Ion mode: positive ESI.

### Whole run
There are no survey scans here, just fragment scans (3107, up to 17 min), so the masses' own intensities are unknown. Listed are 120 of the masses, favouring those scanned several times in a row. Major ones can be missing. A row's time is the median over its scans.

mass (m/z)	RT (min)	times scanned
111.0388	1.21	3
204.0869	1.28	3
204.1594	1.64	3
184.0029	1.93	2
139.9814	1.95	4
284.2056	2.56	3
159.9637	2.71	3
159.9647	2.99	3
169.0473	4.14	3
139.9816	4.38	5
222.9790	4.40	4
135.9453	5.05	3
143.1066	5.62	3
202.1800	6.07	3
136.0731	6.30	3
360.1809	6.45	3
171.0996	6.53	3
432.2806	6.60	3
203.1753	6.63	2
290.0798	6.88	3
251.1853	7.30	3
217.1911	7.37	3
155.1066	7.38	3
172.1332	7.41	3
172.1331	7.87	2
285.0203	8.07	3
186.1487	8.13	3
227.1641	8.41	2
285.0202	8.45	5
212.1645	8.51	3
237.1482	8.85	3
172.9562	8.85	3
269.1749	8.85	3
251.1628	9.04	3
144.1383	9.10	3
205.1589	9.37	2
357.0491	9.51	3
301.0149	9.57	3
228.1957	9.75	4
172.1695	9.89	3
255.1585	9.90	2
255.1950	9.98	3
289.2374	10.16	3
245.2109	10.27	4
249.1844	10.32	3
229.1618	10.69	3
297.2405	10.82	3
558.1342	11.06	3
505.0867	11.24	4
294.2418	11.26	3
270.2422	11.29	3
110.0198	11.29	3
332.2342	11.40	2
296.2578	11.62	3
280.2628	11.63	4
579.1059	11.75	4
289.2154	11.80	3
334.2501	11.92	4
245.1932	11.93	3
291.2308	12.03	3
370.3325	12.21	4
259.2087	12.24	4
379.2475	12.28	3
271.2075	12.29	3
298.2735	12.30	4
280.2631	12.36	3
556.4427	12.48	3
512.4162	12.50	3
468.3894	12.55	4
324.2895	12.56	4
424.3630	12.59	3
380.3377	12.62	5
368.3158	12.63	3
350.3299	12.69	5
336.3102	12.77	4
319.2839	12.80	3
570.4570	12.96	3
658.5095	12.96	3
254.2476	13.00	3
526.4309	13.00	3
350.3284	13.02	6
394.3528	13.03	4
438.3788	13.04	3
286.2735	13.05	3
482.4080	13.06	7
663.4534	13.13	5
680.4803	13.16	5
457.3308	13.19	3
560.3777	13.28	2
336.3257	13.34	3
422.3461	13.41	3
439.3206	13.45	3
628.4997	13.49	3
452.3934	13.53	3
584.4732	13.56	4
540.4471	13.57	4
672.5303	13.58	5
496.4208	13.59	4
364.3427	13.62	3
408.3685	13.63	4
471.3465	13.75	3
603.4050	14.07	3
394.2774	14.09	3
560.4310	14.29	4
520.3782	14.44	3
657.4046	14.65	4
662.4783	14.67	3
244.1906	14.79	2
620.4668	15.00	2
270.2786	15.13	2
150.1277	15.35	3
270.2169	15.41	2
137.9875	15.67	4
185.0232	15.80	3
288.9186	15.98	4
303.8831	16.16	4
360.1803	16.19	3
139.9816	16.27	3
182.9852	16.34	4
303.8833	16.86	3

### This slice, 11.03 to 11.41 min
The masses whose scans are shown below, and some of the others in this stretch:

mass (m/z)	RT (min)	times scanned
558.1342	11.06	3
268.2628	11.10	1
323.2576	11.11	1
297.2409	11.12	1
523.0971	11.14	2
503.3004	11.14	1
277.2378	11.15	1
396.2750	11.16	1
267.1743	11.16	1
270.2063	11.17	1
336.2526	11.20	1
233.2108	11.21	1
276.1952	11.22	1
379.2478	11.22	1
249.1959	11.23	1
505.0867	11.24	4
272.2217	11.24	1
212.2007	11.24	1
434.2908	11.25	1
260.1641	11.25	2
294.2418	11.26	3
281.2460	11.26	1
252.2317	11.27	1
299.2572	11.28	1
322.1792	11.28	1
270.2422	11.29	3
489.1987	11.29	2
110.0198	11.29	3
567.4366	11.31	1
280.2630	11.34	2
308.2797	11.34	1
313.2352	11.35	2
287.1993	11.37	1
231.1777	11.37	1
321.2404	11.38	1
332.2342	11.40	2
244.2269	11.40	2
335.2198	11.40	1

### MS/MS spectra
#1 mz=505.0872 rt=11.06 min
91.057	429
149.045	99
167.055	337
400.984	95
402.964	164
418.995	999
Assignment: No confident formula. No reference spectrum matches.

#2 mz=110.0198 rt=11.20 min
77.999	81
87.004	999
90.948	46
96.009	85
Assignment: Reads as inorganic or metal-containing ion. A better scan would help confirm this. Estimated probability 0.90.

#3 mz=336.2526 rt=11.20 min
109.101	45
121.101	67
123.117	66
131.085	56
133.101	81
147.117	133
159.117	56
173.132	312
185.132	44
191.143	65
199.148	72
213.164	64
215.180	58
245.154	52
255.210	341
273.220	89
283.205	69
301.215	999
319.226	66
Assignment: The ion is C20H34NO3+. Estimated probability 1.00. Class: Prenol lipids.
Peaks:
- m/z 319.226 C20H31O3+ (loss of NH3)
- m/z 301.215 C20H29O2+ (loss of H2O + NH3)
- m/z 283.205 C20H27O+ (loss of 2 H2O + NH3)
- m/z 273.220 C19H29O+ (loss of CH5NO2)
- m/z 255.210 C19H27+
- m/z 215.180 C16H23+
- m/z 191.143 C13H19O+
- m/z 173.132 C13H17+
- m/z 159.117 C12H15+
- m/z 147.117 C11H15+
- m/z 133.101 C10H13+
- m/z 131.085 C10H11+
- m/z 123.117 C9H15+
- m/z 121.101 C9H13+
- m/z 109.101 C8H13+

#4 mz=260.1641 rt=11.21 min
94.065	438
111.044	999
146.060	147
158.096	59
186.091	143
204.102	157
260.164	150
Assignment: Likely formula C16H21NO2 ([M+H]+, ion C16H22NO2+). Estimated probability 0.88. Class: Benzene and substituted derivatives.
Peaks:
- m/z 260.164 C16H22NO2+ precursor
- m/z 204.102 C12H14NO2+ (loss of C4H8)
- m/z 186.091 C12H12NO+ (loss of C4H10O)
- m/z 158.096 C11H12N+
- m/z 146.060 C9H8NO+
- m/z 111.044 C6H7O2+
- m/z 94.065 C6H8N+

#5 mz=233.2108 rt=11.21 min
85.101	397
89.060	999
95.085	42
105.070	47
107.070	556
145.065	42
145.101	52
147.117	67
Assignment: Likely formula C13H28O3 ([M+H]+, ion C13H29O3+). Estimated probability 0.98.
Peaks:
- m/z 107.070 C4H11O3+
- m/z 95.085 C7H11+
- m/z 85.101 C6H13+
Ranked candidates for C13H28O3 [M+H]+:
- 2-(2-nonoxyethoxy)ethanol, CCCCCCCCCOCCOCCO: 27%
- 2-[2-(7-methyloctoxy)ethoxy]ethanol, CC(C)CCCCCCOCCOCCO: 10%
- other: 63%

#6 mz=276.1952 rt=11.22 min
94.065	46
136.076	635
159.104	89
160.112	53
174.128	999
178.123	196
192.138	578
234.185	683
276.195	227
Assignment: Likely formula C17H25NO2 ([M+H]+, ion C17H26NO2+). Estimated probability 0.92.
Peaks:
- m/z 276.195 C17H26NO2+ precursor
- m/z 234.185 C15H24NO+ (loss of C2H2O)
- m/z 192.138 C12H18NO+ (loss of C5H8O)
- m/z 178.123 C11H16NO+ (loss of C6H10O)
- m/z 174.128 C12H16N+
- m/z 160.112 C11H14N+
- m/z 136.076 C8H10NO+
- m/z 94.065 C6H8N+

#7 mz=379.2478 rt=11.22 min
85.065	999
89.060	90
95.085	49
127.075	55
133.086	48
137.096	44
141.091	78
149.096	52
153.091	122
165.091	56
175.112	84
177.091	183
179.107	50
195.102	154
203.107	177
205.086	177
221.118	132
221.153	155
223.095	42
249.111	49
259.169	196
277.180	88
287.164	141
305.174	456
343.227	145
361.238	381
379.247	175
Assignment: The ion is C22H35O5+. Estimated probability 1.00.
Peaks:
- m/z 379.247 C22H35O5+ precursor
- m/z 361.238 C22H33O4+ (loss of H2O)
- m/z 343.227 C22H31O3+ (loss of 2 H2O)
- m/z 305.174 C18H25O4+ (loss of C4H10O)
- m/z 277.180 C17H25O3+
- m/z 259.169 C17H23O2+
- m/z 249.111 C14H17O4+
- m/z 223.095 C12H15O4+
- m/z 221.153 C14H21O2+
- m/z 221.118 C13H17O3+
- m/z 205.086 C12H13O3+
- m/z 203.107 C13H15O2+
- m/z 195.102 C11H15O3+
- m/z 179.107 C11H15O2+
- m/z 177.091 C11H13O2+
- m/z 175.112 C12H15O+
- m/z 165.091 C10H13O2+
- m/z 153.091 C9H13O2+
- m/z 149.096 C10H13O+
- m/z 141.091 C8H13O2+
- m/z 137.096 C9H13O+
- m/z 127.075 C7H11O2+
- m/z 95.085 C7H11+
- m/z 85.065 C5H9O+

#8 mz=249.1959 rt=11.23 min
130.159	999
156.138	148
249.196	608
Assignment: Likely formula C15H24N2O ([M+H]+, ion C15H25N2O+). Estimated probability 0.99. Class: Benzene and substituted derivatives.
Peaks:
- m/z 249.196 C15H25N2O+ precursor
- m/z 156.138 C9H18NO+ (loss of C6H7N)
- m/z 130.159 C8H20N+
Ranked candidates for C15H24N2O [M+H]+:
- 1,1-dibutyl-3-phenylurea, CCCCN(CCCC)C(=O)Nc1ccccc1: 46%
- CC(C)CN(CC(C)C)C(=O)Nc1ccccc1: 11%
- other: 43%

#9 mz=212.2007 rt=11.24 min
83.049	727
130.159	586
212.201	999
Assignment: Likely formula C13H25NO ([M+H]+, ion C13H26NO+). Estimated probability 0.99.
Peaks:
- m/z 212.201 C13H26NO+ precursor
- m/z 130.159 C8H20N+ (loss of C5H6O)
- m/z 83.049 C5H7O+
Ranked candidates for C13H25NO [M+H]+:
- CCCCCCCCNC(=O)C=C(C)C (in silico): 14%
- N,N-dibutyl-3-methylbut-2-enamide, CCCCN(CCCC)C(=O)C=C(C)C: 7%
- other: 79%

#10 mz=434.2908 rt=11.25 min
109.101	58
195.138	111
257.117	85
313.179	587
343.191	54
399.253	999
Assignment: Likely formula C25H36O5 ([M+NH4]+, ion C25H40NO5+). Estimated probability 0.93.
Peaks:
- m/z 399.253 C25H35O4+ (loss of H2O + NH3)
- m/z 195.138 C12H19O2+
- m/z 109.101 C8H13+

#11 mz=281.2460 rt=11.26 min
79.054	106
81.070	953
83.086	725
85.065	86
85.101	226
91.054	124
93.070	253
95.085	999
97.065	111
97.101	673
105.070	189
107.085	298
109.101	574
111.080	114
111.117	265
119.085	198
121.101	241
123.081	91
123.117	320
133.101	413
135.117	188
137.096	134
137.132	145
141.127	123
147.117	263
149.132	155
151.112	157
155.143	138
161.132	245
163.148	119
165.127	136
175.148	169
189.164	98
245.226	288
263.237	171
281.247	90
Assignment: The ion is C18H33O2+. Estimated probability 1.00. Class: Fatty Acyls.
Peaks:
- m/z 281.247 C18H33O2+ precursor
- m/z 263.237 C18H31O+ (loss of H2O)
- m/z 245.226 C18H29+ (loss of 2 H2O)
- m/z 165.127 C11H17O+
- m/z 163.148 C12H19+
- m/z 155.143 C10H19O+
- m/z 151.112 C10H15O+
- m/z 149.132 C11H17+
- m/z 147.117 C11H15+
- m/z 141.127 C9H17O+
- m/z 137.132 C10H17+
- m/z 137.096 C9H13O+
- m/z 135.117 C10H15+
- m/z 133.101 C10H13+
- m/z 123.117 C9H15+
- m/z 123.081 C8H11O+
- m/z 121.101 C9H13+
- m/z 119.085 C9H11+
- m/z 111.117 C8H15+
- m/z 111.080 C7H11O+
- m/z 109.101 C8H13+
- m/z 107.085 C8H11+
- m/z 105.070 C8H9+
- m/z 97.101 C7H13+
- m/z 97.065 C6H9O+
- m/z 95.085 C7H11+
- m/z 93.070 C7H9+
- m/z 91.054 C7H7+
- m/z 85.101 C6H13+
- m/z 85.065 C5H9O+
- m/z 83.086 C6H11+
- m/z 81.070 C6H9+
- m/z 79.054 C6H7+

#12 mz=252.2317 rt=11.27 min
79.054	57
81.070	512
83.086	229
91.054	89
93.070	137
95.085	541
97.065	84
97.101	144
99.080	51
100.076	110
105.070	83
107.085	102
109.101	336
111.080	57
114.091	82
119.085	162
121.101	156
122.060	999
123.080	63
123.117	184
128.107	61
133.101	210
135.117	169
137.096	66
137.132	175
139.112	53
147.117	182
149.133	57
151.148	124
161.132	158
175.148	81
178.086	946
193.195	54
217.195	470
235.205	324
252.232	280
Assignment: Ion formula probably C16H30NO+. Estimated probability 0.83.
Peaks:
- m/z 252.232 C16H30NO+ precursor
- m/z 235.205 C16H27O+ (loss of NH3)
- m/z 217.195 C16H25+ (loss of H2O + NH3)
- m/z 193.195 C14H25+ (loss of C2H5NO)
- m/z 175.148 C13H19+
- m/z 151.148 C11H19+
- m/z 149.133 C11H17+
- m/z 139.112 C9H15O+
- m/z 137.132 C10H17+
- m/z 137.096 C9H13O+
- m/z 135.117 C10H15+
- m/z 133.101 C10H13+
- m/z 128.107 C7H14NO+
- m/z 123.117 C9H15+
- m/z 123.080 C8H11O+
- m/z 121.101 C9H13+
- m/z 119.085 C9H11+
- m/z 114.091 C6H12NO+
- m/z 111.080 C7H11O+
- m/z 109.101 C8H13+
- m/z 107.085 C8H11+
- m/z 105.070 C8H9+
- m/z 100.076 C5H10NO+
- m/z 99.080 C6H11O+
- m/z 97.101 C7H13+
- m/z 97.065 C6H9O+
- m/z 95.085 C7H11+
- m/z 93.070 C7H9+
- m/z 91.054 C7H7+
- m/z 83.086 C6H11+
- m/z 81.070 C6H9+
- m/z 79.054 C6H7+

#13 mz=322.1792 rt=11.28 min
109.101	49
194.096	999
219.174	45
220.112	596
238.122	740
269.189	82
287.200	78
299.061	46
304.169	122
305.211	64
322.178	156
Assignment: Ion formula probably C21H24NO2+. Estimated probability 0.78.
Peaks:
- m/z 322.178 C21H24NO2+ precursor
- m/z 304.169 C21H22NO+ (loss of H2O)
- m/z 238.122 C16H16NO+ (loss of C5H8O)
- m/z 220.112 C16H14N+
- m/z 194.096 C14H12N+
- m/z 109.101 C8H13+

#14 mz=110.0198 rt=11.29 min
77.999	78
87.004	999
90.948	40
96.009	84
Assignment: Reads as inorganic or metal-containing ion. Estimated probability 0.92.

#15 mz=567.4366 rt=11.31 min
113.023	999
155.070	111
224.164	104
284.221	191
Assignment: Ion formula probably C32H59N2O6+. Estimated probability 0.51.
Peaks:
- m/z 284.221 C16H30NO3+
- m/z 224.164 C13H22NO2+
- m/z 155.070 C8H11O3+
- m/z 113.023 C5H5O3+

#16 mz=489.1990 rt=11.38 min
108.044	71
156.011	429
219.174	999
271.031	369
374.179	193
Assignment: Likely formula C24H32N4O3S2 ([M+H]+, ion C24H33N4O3S2+). Estimated probability 0.80. Class: Benzene and substituted derivatives.
Peaks:
- m/z 374.179 C21H28NO3S+
- m/z 271.031 C9H11N4O2S2+
- m/z 219.174 C15H23O+
- m/z 156.011 C6H6NO2S+
- m/z 108.044 C6H6NO+

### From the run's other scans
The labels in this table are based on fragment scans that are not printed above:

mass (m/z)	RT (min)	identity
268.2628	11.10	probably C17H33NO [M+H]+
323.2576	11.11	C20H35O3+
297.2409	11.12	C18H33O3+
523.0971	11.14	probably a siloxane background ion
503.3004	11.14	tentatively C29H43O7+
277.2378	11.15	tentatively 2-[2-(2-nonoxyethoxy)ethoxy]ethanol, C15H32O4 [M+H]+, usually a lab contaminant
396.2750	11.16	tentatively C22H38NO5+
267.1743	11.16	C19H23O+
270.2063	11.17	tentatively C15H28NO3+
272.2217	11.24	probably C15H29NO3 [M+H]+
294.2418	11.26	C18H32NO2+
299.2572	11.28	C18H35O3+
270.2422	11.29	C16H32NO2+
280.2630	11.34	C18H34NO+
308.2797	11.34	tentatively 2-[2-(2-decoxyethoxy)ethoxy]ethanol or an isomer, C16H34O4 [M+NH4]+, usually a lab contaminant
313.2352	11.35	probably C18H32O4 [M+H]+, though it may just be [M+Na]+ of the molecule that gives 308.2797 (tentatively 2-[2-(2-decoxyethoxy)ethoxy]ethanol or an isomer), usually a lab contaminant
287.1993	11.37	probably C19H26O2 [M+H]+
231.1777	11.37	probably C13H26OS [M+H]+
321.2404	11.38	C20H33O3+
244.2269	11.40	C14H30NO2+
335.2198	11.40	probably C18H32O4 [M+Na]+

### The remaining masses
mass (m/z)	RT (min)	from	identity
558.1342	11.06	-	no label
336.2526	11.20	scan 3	C20H34NO3+
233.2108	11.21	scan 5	probably C13H28O3 [M+H]+
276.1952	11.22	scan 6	probably C17H25NO2 [M+H]+
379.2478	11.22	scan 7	C22H35O5+
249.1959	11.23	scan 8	probably C15H24N2O [M+H]+
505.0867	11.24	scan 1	no label
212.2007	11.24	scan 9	probably C13H25NO [M+H]+
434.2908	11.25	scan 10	probably C25H36O5 [M+NH4]+
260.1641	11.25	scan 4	probably C16H21NO2 [M+H]+
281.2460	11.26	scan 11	C18H33O2+
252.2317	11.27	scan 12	tentatively C16H30NO+
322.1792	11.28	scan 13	tentatively C21H24NO2+
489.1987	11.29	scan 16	probably C24H32N4O3S2 [M+H]+
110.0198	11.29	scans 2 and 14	probably an inorganic or metal-containing ion
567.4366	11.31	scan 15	tentatively C32H59N2O6+
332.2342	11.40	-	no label